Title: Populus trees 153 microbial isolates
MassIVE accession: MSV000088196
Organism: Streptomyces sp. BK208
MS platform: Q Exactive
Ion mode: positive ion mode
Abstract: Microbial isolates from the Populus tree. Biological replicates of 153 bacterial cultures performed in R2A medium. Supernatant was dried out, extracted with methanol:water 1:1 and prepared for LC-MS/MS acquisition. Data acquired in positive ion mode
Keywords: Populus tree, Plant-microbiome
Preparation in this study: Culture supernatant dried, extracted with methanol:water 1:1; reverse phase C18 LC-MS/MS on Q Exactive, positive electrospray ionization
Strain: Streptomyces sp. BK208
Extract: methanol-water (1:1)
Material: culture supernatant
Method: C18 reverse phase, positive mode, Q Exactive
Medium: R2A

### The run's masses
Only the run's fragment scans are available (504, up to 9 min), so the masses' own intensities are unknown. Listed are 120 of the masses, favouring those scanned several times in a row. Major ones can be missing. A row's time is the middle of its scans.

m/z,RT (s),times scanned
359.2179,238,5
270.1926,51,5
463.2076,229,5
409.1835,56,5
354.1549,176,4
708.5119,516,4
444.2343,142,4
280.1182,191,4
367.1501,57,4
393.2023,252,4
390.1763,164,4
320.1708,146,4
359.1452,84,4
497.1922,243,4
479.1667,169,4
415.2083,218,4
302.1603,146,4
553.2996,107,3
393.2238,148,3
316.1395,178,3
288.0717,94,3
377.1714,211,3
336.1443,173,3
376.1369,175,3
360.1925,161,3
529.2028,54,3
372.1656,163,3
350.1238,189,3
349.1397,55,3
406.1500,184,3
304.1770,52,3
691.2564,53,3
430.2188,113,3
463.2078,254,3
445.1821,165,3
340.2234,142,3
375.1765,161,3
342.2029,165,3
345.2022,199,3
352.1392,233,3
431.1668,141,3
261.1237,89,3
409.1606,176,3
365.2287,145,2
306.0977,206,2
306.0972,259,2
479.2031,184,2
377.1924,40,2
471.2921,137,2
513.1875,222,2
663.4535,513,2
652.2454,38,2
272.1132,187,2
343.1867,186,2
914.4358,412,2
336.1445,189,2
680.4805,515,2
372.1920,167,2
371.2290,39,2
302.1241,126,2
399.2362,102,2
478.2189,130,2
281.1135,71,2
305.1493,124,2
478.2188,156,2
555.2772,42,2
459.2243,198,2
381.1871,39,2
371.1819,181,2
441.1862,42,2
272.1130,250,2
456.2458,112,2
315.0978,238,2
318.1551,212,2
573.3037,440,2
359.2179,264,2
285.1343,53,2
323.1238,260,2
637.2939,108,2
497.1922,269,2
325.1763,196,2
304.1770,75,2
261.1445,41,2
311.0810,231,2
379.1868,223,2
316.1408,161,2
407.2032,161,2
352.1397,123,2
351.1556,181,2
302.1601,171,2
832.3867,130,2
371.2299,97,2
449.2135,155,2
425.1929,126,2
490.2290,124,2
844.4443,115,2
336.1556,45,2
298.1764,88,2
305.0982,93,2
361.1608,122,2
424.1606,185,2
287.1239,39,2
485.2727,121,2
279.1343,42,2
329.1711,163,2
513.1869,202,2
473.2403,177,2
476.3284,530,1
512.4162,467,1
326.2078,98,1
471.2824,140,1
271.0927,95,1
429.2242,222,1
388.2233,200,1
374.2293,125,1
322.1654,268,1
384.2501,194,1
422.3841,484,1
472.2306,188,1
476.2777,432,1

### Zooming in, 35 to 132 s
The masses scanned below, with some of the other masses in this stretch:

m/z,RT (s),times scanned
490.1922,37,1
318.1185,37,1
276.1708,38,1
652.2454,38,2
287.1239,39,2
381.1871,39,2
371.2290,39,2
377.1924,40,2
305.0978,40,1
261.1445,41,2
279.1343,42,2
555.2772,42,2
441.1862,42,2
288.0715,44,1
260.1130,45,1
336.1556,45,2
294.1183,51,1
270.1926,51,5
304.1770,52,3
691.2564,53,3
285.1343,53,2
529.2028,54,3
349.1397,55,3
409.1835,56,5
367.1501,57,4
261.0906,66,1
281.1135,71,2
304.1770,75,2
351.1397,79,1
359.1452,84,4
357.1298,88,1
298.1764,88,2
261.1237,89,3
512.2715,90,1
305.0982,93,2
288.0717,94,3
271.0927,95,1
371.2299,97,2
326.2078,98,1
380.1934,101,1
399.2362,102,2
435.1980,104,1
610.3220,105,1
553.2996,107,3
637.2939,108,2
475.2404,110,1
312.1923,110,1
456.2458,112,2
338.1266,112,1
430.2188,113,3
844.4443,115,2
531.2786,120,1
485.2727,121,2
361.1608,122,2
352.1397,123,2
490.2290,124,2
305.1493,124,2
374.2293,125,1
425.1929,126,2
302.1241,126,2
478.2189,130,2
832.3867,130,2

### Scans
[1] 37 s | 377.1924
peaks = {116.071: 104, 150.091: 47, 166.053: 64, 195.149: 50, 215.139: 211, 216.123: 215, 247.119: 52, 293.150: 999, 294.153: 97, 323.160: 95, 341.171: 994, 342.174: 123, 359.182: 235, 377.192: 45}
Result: Ion C16H29N2O8+, likely [M+H]+ of C16H28N2O8; structure open. Likely class: Carboxylic acids and derivatives.
Structure candidates for C16H28N2O8 [M+H]+, most likely first:
- CC(C)C(NCC(=O)C(O)C(O)C(O)CO)C(=O)N1CCCC1C(=O)O (in silico), p=0.12
- not listed, p=0.88
Peak assignments:
- 116.071 C5H10NO2+
- 150.091 C9H12NO+
- 195.149 C11H19N2O+
- 215.139 C10H19N2O3+
- 216.123 C10H18NO4+
- 293.150 C15H21N2O4+
- 323.160 C16H23N2O5+ loss of 3 H2O
- 341.171 C16H25N2O6+ loss of 2 H2O
- 359.182 C16H27N2O7+ loss of H2O
- 377.192 C16H29N2O8+ (precursor)

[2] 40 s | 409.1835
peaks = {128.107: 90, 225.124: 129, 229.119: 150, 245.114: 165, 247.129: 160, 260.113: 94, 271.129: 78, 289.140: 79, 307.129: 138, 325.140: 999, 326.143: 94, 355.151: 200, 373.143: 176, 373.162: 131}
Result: Ion formula probably C16H29N2O10+. A better scan would help confirm this.
Peak assignments:
- 128.107 C7H14NO+
- 225.124 C11H17N2O3+
- 229.119 C10H17N2O4+
- 245.114 C10H17N2O5+
- 247.129 C10H19N2O5+
- 260.113 C11H18NO6+
- 271.129 C12H19N2O5+
- 289.140 C12H21N2O6+
- 307.129 C15H19N2O5+
- 325.140 C15H21N2O6+
- 355.151 C16H23N2O7+ loss of 3 H2O
- 373.162 C16H25N2O8+ loss of 2 H2O

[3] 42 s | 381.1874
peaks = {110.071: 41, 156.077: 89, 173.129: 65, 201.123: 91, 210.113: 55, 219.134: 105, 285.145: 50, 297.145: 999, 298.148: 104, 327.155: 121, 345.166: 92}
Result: Ion C15H29N2O9+, likely [M+H]+ of C15H28N2O9; structure open.
Peak assignments:
- 173.129 C8H17N2O2+
- 201.123 C9H17N2O3+
- 219.134 C9H19N2O4+
- 285.145 C13H21N2O5+
- 297.145 C14H21N2O5+
- 327.155 C15H23N2O6+ loss of 3 H2O
- 345.166 C15H25N2O7+ loss of 2 H2O

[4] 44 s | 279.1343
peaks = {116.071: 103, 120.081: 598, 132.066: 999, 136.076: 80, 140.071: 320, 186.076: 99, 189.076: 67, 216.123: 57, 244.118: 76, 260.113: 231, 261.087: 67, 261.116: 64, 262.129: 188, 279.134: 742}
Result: [M+H]+ of C14H18N2O4; a weak lead is NC(Cc1ccccc1)C(=O)N1CC(O)CC1C(=O)O or something close to it.
Peak assignments:
- 116.071 C5H10NO2+
- 120.081 C8H10N+
- 132.066 C5H10NO3+
- 136.076 C8H10NO+
- 140.071 C7H10NO2+
- 186.076 C8H12NO4+ loss of C6H7N
- 279.134 C14H19N2O4+ (precursor)

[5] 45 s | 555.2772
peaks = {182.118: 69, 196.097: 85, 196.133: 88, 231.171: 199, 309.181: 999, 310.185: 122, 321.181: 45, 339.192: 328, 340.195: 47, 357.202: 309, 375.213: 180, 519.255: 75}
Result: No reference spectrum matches. No formula scored well. Precursor loses C6H12O6 to 375.213, C12H20O10 to 231.171.

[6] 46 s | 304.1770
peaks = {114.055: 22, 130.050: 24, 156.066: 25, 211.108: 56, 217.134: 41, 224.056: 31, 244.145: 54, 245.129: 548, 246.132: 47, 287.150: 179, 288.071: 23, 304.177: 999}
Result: [M+H]+ of C15H21N5O2; a weak lead is N=C(N)NCCCC1NC(=O)C(Cc2ccccc2)NC1=O or something close to it. Likely class: Carboxylic acids and derivatives.
Peak assignments:
- 114.055 C5H8NO2+
- 217.134 C13H17N2O+ loss of C2H5N3O
- 244.145 C14H18N3O+ loss of CH4N2O
- 245.129 C14H17N2O2+ loss of CH5N3
- 287.150 C15H19N4O2+ loss of NH3
- 304.177 C15H22N5O2+ (precursor)

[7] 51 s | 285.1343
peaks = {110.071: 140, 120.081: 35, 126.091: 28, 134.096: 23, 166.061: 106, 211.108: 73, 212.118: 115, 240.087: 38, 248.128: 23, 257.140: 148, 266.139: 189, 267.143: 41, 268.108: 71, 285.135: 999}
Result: Ion formula probably C15H17N4O2+.
Structure candidates for C15H16N4O2 [M+H]+, most likely first:
- CYCLO(-HIS-PHE), O=C1NC(Cc2cnc[nH]2)C(=O)NC1Cc1ccccc1, p=0.34
- not listed, p=0.66
Peak assignments:
- 110.071 C5H8N3+
- 120.081 C8H10N+
- 126.091 C7H12NO+
- 134.096 C9H12N+
- 166.061 C7H8N3O2+
- 212.118 C13H14N3+ loss of C2H3NO2
- 257.140 C14H17N4O+ loss of CO
- 268.108 C15H14N3O2+ loss of NH3
- 285.135 C15H17N4O2+ (precursor)

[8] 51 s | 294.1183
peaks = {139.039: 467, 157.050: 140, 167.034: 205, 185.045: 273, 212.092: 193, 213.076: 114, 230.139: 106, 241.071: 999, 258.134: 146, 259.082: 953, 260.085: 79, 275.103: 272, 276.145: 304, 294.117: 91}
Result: Ion C11H20NO8+, likely [M+NH4]+ of C11H16O8; structure open.
Peak assignments:
- 139.039 C7H7O3+
- 157.050 C7H9O4+
- 167.034 C8H7O4+
- 185.045 C8H9O5+
- 212.092 C10H14NO4+
- 213.076 C10H13O5+
- 241.071 C11H13O6+ loss of 2 H2O + NH3
- 259.082 C11H15O7+ loss of H2O + NH3
- 294.117 C11H20NO8+ (precursor)

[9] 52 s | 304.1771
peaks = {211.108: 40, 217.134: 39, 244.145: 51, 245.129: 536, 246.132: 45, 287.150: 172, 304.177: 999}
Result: [M+H]+ of C15H21N5O2; a weak lead is N=C(N)NCCCC1NC(=O)C(Cc2ccccc2)NC1=O or something close to it. Likely class: Carboxylic acids and derivatives.
Peak assignments:
- 217.134 C13H17N2O+ loss of C2H5N3O
- 244.145 C14H18N3O+ loss of CH4N2O
- 245.129 C14H17N2O2+ loss of CH5N3
- 287.150 C15H19N4O2+ loss of NH3
- 304.177 C15H22N5O2+ (precursor)

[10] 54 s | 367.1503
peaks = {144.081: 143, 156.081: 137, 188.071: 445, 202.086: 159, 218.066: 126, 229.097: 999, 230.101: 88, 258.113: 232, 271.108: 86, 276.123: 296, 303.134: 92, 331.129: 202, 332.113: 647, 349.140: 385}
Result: Likely 1-beta-D-Glucopyranosyl-L-tryptophan, NC(Cc1cn(C2OC(CO)C(O)C(O)C2O)c2ccccc12)C(=O)O or a close isomer (C17H22N2O7, [M+H]+).
Peak assignments:
- 144.081 C10H10N+
- 156.081 C11H10N+
- 188.071 C11H10NO2+
- 202.086 C12H12NO2+
- 218.066 C8H12NO6+
- 229.097 C13H13N2O2+
- 258.113 C15H16NO3+
- 271.108 C15H15N2O3+
- 276.123 C15H18NO4+ loss of C2H5NO3
- 303.134 C16H19N2O4+ loss of CH2O2 + H2O
- 331.129 C17H19N2O5+ loss of 2 H2O
- 332.113 C17H18NO6+ loss of H2O + NH3
- 349.140 C17H21N2O6+ loss of H2O

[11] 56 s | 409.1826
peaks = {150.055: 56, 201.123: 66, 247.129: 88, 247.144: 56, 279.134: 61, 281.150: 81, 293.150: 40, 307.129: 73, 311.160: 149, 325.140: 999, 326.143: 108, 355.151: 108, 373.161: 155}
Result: Ion C16H29N2O10+, likely [M+H]+ of C16H28N2O10; structure open.
Peak assignments:
- 150.055 C8H8NO2+
- 201.123 C9H17N2O3+
- 247.129 C10H19N2O5+
- 247.144 C14H19N2O2+
- 279.134 C14H19N2O4+
- 281.150 C14H21N2O4+
- 293.150 C15H21N2O4+
- 307.129 C15H19N2O5+
- 311.160 C15H23N2O5+
- 325.140 C15H21N2O6+
- 355.151 C16H23N2O7+ loss of 3 H2O
- 373.161 C16H25N2O8+ loss of 2 H2O

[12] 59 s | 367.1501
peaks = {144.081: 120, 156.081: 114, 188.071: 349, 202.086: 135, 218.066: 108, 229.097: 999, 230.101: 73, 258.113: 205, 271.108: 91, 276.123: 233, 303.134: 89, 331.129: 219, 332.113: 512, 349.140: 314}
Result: Likely 1-beta-D-Glucopyranosyl-L-tryptophan, NC(Cc1cn(C2OC(CO)C(O)C(O)C2O)c2ccccc12)C(=O)O or a close isomer (C17H22N2O7, [M+H]+).
Peak assignments:
- 144.081 C10H10N+
- 156.081 C11H10N+
- 188.071 C11H10NO2+
- 202.086 C12H12NO2+
- 218.066 C8H12NO6+
- 229.097 C13H13N2O2+
- 258.113 C15H16NO3+
- 271.108 C15H15N2O3+
- 276.123 C15H18NO4+ loss of C2H5NO3
- 303.134 C16H19N2O4+ loss of CH2O2 + H2O
- 331.129 C17H19N2O5+ loss of 2 H2O
- 332.113 C17H18NO6+ loss of H2O + NH3
- 349.140 C17H21N2O6+ loss of H2O

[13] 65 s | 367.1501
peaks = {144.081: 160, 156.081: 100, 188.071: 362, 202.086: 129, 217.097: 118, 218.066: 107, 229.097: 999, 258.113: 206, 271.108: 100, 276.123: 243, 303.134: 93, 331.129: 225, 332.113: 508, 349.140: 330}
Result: Likely 1-beta-D-Glucopyranosyl-L-tryptophan, NC(Cc1cn(C2OC(CO)C(O)C(O)C2O)c2ccccc12)C(=O)O or a close isomer (C17H22N2O7, [M+H]+).
Peak assignments:
- 144.081 C10H10N+
- 156.081 C11H10N+
- 188.071 C11H10NO2+
- 202.086 C12H12NO2+
- 217.097 C12H13N2O2+
- 218.066 C8H12NO6+
- 229.097 C13H13N2O2+
- 258.113 C15H16NO3+
- 271.108 C15H15N2O3+
- 276.123 C15H18NO4+ loss of C2H5NO3
- 303.134 C16H19N2O4+ loss of CH2O2 + H2O
- 331.129 C17H19N2O5+ loss of 2 H2O
- 332.113 C17H18NO6+ loss of H2O + NH3
- 349.140 C17H21N2O6+ loss of H2O

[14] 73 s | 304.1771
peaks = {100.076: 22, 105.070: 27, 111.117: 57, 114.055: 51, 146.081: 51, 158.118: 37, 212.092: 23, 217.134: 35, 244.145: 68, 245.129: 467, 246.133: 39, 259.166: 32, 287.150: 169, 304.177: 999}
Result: [M+H]+ of C15H21N5O2; a weak lead is N=C(N)NCCCC1NC(=O)C(Cc2ccccc2)NC1=O or something close to it. Likely class: Carboxylic acids and derivatives.
Peak assignments:
- 100.076 C5H10NO+
- 105.070 C8H9+
- 111.117 C8H15+
- 114.055 C5H8NO2+
- 158.118 C8H16NO2+
- 217.134 C13H17N2O+ loss of C2H5N3O
- 244.145 C14H18N3O+ loss of CH4N2O
- 245.129 C14H17N2O2+ loss of CH5N3
- 287.150 C15H19N4O2+ loss of NH3
- 304.177 C15H22N5O2+ (precursor)

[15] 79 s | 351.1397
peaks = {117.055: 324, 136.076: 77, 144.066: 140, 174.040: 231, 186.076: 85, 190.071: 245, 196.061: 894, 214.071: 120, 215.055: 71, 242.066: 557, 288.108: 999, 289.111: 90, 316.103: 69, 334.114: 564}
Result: Ion C13H23N2O9+, likely [M+NH4]+ of C13H19NO9; structure open.
Peak assignments:
- 117.055 C5H9O3+
- 136.076 C8H10NO+
- 144.066 C6H10NO3+
- 174.040 C6H8NO5+
- 186.076 C8H12NO4+
- 190.071 C7H12NO5+
- 214.071 C9H12NO5+
- 215.055 C9H11O6+
- 242.066 C10H12NO6+
- 288.108 C12H18NO7+ loss of CH5NO2
- 316.103 C13H18NO8+ loss of H2O + NH3
- 334.114 C13H20NO9+ loss of NH3

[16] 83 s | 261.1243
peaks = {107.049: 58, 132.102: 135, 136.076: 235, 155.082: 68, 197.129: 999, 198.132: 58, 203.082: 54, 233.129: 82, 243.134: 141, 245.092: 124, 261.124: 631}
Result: Ion formula C14H17N2O3+; adduct and structure open.

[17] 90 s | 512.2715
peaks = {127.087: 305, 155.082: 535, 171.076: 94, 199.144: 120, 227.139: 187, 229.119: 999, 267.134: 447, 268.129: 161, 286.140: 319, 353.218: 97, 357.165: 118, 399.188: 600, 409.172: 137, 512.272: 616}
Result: Ion C23H38N5O8+, likely [M+H]+ of C23H37N5O8; structure open.
Peak assignments:
- 127.087 C6H11N2O+
- 155.082 C7H11N2O2+
- 171.076 C7H11N2O3+
- 199.144 C10H19N2O2+
- 227.139 C11H19N2O3+
- 229.119 C10H17N2O4+
- 267.134 C13H19N2O4+
- 268.129 C12H18N3O4+
- 286.140 C12H20N3O5+
- 357.165 C16H25N2O7+
- 399.188 C17H27N4O7+
- 409.172 C18H25N4O7+
- 512.272 C23H38N5O8+ (precursor)

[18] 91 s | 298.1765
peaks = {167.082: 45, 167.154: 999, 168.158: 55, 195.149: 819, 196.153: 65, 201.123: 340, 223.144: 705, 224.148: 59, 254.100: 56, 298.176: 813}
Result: Ion formula probably C14H24N3O4+.
Peak assignments:
- 167.082 C8H11N2O2+
- 167.154 C10H19N2+
- 195.149 C11H19N2O+
- 201.123 C9H17N2O3+ loss of C5H7NO
- 223.144 C12H19N2O2+ loss of C2H5NO2
- 298.176 C14H24N3O4+ (precursor)

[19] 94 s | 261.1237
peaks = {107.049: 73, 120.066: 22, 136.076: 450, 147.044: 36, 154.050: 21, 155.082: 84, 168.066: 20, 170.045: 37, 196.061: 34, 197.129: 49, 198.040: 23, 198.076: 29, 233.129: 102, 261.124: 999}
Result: Likely cyclo(tyrosyl-prolyl), O=C1NC(Cc2ccc(O)cc2)C(=O)N2CCCC12 or a close isomer (C14H16N2O3, [M+H]+). Likely class: Carboxylic acids and derivatives.
Peak assignments:
- 107.049 C7H7O+
- 120.066 C4H10NO3+
- 136.076 C8H10NO+
- 147.044 C9H7O2+
- 154.050 C7H8NO3+
- 155.082 C7H11N2O2+
- 168.066 C8H10NO3+ loss of C6H7N
- 233.129 C13H17N2O2+ loss of CO
- 261.124 C14H17N2O3+ (precursor)

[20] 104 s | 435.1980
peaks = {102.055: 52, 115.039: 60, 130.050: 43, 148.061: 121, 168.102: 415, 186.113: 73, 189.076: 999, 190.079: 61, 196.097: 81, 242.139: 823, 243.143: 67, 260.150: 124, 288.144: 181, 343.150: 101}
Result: Ion C18H31N2O10+, likely [M+H]+ of C18H30N2O10; structure open.
Peak assignments:
- 102.055 C4H8NO2+
- 115.039 C5H7O3+
- 130.050 C5H8NO3+
- 148.061 C5H10NO4+
- 168.102 C9H14NO2+
- 186.113 C9H16NO3+
- 189.076 C8H13O5+
- 196.097 C10H14NO3+
- 242.139 C12H20NO4+
- 260.150 C12H22NO5+
- 288.144 C13H22NO6+
- 343.150 C15H23N2O7+ loss of C3H8O3

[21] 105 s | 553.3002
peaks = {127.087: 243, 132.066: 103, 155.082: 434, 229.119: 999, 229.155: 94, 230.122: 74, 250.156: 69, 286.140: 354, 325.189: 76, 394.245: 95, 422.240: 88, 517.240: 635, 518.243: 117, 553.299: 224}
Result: Ion C25H41N6O8+, likely [M+H]+ of C25H40N6O8; structure open. Likely class: Polypeptides.
Peak assignments:
- 127.087 C6H11N2O+
- 132.066 C5H10NO3+
- 155.082 C7H11N2O2+
- 229.119 C10H17N2O4+
- 229.155 C11H21N2O3+
- 250.156 C13H20N3O2+
- 286.140 C12H20N3O5+
- 422.240 C20H32N5O5+
- 553.299 C25H41N6O8+ (precursor)

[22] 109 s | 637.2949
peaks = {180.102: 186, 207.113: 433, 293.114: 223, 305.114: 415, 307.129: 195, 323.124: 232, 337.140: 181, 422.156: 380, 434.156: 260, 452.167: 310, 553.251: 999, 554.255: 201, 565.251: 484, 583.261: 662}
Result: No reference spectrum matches. No formula scored well.

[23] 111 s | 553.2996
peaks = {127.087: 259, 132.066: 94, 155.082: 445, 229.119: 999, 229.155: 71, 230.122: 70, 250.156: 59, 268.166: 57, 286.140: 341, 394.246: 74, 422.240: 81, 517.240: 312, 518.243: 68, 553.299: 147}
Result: Ion C25H41N6O8+, likely [M+H]+ of C25H40N6O8; structure open. Likely class: Polypeptides.
Peak assignments:
- 127.087 C6H11N2O+
- 132.066 C5H10NO3+
- 155.082 C7H11N2O2+
- 229.119 C10H17N2O4+
- 229.155 C11H21N2O3+
- 250.156 C13H20N3O2+
- 268.166 C13H22N3O3+
- 286.140 C12H20N3O5+
- 394.246 C19H32N5O4+
- 422.240 C20H32N5O5+
- 553.299 C25H41N6O8+ (precursor)

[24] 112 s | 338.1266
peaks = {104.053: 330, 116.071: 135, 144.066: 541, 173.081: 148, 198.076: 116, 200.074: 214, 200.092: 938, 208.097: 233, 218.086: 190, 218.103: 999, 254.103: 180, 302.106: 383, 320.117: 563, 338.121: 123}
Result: Ion C13H24NO7S+, likely [M+H]+ of C13H23NO7S; structure open.
Peak assignments:
- 104.053 C4H10NS+
- 116.071 C5H10NO2+
- 144.066 C6H10NO3+
- 173.081 C8H13O4+
- 198.076 C9H12NO4+
- 200.074 C9H14NO2S+
- 200.092 C9H14NO4+
- 208.097 C11H14NO3+
- 218.103 C9H16NO5+
- 254.103 C12H16NO5+
- 302.106 C13H20NO5S+ loss of 2 H2O
- 320.117 C13H22NO6S+ loss of H2O

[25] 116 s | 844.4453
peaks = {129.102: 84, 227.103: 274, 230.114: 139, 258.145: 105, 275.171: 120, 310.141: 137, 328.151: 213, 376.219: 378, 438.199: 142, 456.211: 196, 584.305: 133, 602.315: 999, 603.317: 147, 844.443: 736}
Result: Ion formula probably C36H62N9O14+.
Peak assignments:
- 129.102 C6H13N2O+
- 227.103 C10H15N2O4+
- 230.114 C9H16N3O4+
- 258.145 C11H20N3O4+
- 275.171 C11H23N4O4+
- 844.443 C36H62N9O14+ (precursor)

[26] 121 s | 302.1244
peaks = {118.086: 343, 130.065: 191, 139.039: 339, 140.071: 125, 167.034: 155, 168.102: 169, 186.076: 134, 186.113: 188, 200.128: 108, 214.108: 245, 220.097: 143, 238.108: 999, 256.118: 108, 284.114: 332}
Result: Ion C13H20NO7+, likely [M+H]+ of C13H19NO7; structure open.
Peak assignments:
- 118.086 C5H12NO2+
- 130.065 C9H8N+
- 139.039 C7H7O3+
- 140.071 C7H10NO2+
- 167.034 C8H7O4+
- 168.102 C9H14NO2+
- 186.076 C8H12NO4+
- 186.113 C9H16NO3+
- 200.128 C10H18NO3+
- 214.108 C10H16NO4+ loss of C3H4O3
- 220.097 C12H14NO3+
- 238.108 C12H16NO4+ loss of CH2O2 + H2O
- 256.118 C12H18NO5+ loss of CH2O2
- 284.114 C13H18NO6+ loss of H2O

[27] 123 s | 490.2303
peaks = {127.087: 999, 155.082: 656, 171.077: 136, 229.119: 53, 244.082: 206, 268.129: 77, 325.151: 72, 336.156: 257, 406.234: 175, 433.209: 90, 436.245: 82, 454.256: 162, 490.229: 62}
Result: Ion C23H32N5O7+, likely [M+H]+ of C23H31N5O7; structure open. A better scan would help confirm this.
Peak assignments:
- 127.087 C6H11N2O+
- 155.082 C7H11N2O2+
- 171.077 C7H11N2O3+
- 229.119 C10H17N2O4+
- 244.082 C10H14NO6+
- 268.129 C12H18N3O4+
- 325.151 C14H21N4O5+
- 336.156 C16H22N3O5+
- 406.234 C21H32N3O5+ loss of C2N2O2
- 433.209 C21H29N4O6+ loss of C2H3NO
- 490.229 C23H32N5O7+ (precursor)

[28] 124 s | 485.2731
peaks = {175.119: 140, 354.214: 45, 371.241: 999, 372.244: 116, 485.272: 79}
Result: Ion formula probably C21H37N6O7+.
Peak assignments:
- 175.119 C6H15N4O2+
- 354.214 C16H28N5O4+
- 371.241 C16H31N6O4+
- 485.272 C21H37N6O7+ (precursor)

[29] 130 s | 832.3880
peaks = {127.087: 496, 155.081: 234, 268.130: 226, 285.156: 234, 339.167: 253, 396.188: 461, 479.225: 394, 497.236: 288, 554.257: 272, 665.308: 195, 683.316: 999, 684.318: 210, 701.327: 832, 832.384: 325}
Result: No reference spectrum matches. No formula scored well. Fragments with one fitting formula: 155.081 C7H11N2O2+, 127.087 C6H11N2O+.

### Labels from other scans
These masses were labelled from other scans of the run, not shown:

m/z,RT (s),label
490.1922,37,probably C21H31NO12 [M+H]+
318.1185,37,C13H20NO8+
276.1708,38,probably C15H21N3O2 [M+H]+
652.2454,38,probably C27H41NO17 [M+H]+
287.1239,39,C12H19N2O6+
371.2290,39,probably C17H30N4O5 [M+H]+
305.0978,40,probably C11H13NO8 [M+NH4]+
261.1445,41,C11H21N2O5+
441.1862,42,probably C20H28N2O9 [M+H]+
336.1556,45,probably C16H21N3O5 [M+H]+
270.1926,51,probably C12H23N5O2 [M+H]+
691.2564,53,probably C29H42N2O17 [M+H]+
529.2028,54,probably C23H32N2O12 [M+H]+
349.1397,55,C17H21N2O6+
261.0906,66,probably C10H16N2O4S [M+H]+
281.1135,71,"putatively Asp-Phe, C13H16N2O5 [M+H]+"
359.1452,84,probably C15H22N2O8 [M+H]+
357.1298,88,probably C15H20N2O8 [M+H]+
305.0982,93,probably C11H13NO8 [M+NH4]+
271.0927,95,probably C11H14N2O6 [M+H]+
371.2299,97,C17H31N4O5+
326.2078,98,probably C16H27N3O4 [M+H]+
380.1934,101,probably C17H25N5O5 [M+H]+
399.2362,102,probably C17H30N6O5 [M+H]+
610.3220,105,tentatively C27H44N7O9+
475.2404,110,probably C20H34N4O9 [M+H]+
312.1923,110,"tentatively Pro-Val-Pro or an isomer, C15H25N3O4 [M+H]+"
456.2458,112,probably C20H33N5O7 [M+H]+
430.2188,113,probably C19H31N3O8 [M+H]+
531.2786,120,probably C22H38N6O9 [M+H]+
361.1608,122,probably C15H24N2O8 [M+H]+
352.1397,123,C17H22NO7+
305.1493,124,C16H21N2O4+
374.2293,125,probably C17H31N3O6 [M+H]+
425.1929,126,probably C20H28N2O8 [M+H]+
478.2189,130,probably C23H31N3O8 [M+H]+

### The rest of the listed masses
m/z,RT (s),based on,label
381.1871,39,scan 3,probably C15H28N2O9 [M+H]+
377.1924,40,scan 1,probably C16H28N2O8 [M+H]+
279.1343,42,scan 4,"tentatively NC(Cc1ccccc1)C(=O)N1CC(O)CC1C(=O)O or an isomer, C14H18N2O4 [M+H]+"
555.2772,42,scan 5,unlabelled
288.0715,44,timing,probably [M+H]+ of the molecule that gives 305.0978 (C11H13NO8)
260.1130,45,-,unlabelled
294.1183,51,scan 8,probably C11H16O8 [M+NH4]+
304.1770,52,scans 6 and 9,"tentatively N=C(N)NCCCC1NC(=O)C(Cc2ccccc2)NC1=O or an isomer, C15H21N5O2 [M+H]+"
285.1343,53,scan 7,tentatively C15H17N4O2+
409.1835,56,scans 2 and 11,probably C16H28N2O10 [M+H]+
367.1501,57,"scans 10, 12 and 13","likely 1-beta-D-Glucopyranosyl-L-tryptophan or an isomer, C17H22N2O7 [M+H]+"
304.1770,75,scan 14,"tentatively N=C(N)NCCCC1NC(=O)C(Cc2ccccc2)NC1=O or an isomer, C15H21N5O2 [M+H]+"
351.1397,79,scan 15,probably C13H19NO9 [M+NH4]+
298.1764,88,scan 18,tentatively C14H24N3O4+
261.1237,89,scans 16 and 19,"likely cyclo(tyrosyl-prolyl) or an isomer, C14H16N2O3 [M+H]+"
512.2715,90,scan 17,probably C23H37N5O8 [M+H]+
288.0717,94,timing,probably [M+H]+ of the molecule that gives 305.0982 (C11H13NO8)
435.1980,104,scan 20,probably C18H30N2O10 [M+H]+
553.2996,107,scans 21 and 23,probably C25H40N6O8 [M+H]+
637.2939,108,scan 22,unlabelled
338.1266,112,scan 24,probably C13H23NO7S [M+H]+
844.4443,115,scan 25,tentatively C36H62N9O14+
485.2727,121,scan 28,tentatively C21H37N6O7+
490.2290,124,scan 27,probably C23H31N5O7 [M+H]+
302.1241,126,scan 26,probably C13H19NO7 [M+H]+
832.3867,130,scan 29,unlabelled

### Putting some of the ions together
- At 40 s, 2 masses probably come from one molecule, C11H13NO8: 305.0978 [M+NH4]+ and 288.0715 [M+H]+.
- At 93 s, 2 masses probably come from one molecule, C11H13NO8: 305.0982 [M+NH4]+ and 288.0717 [M+H]+.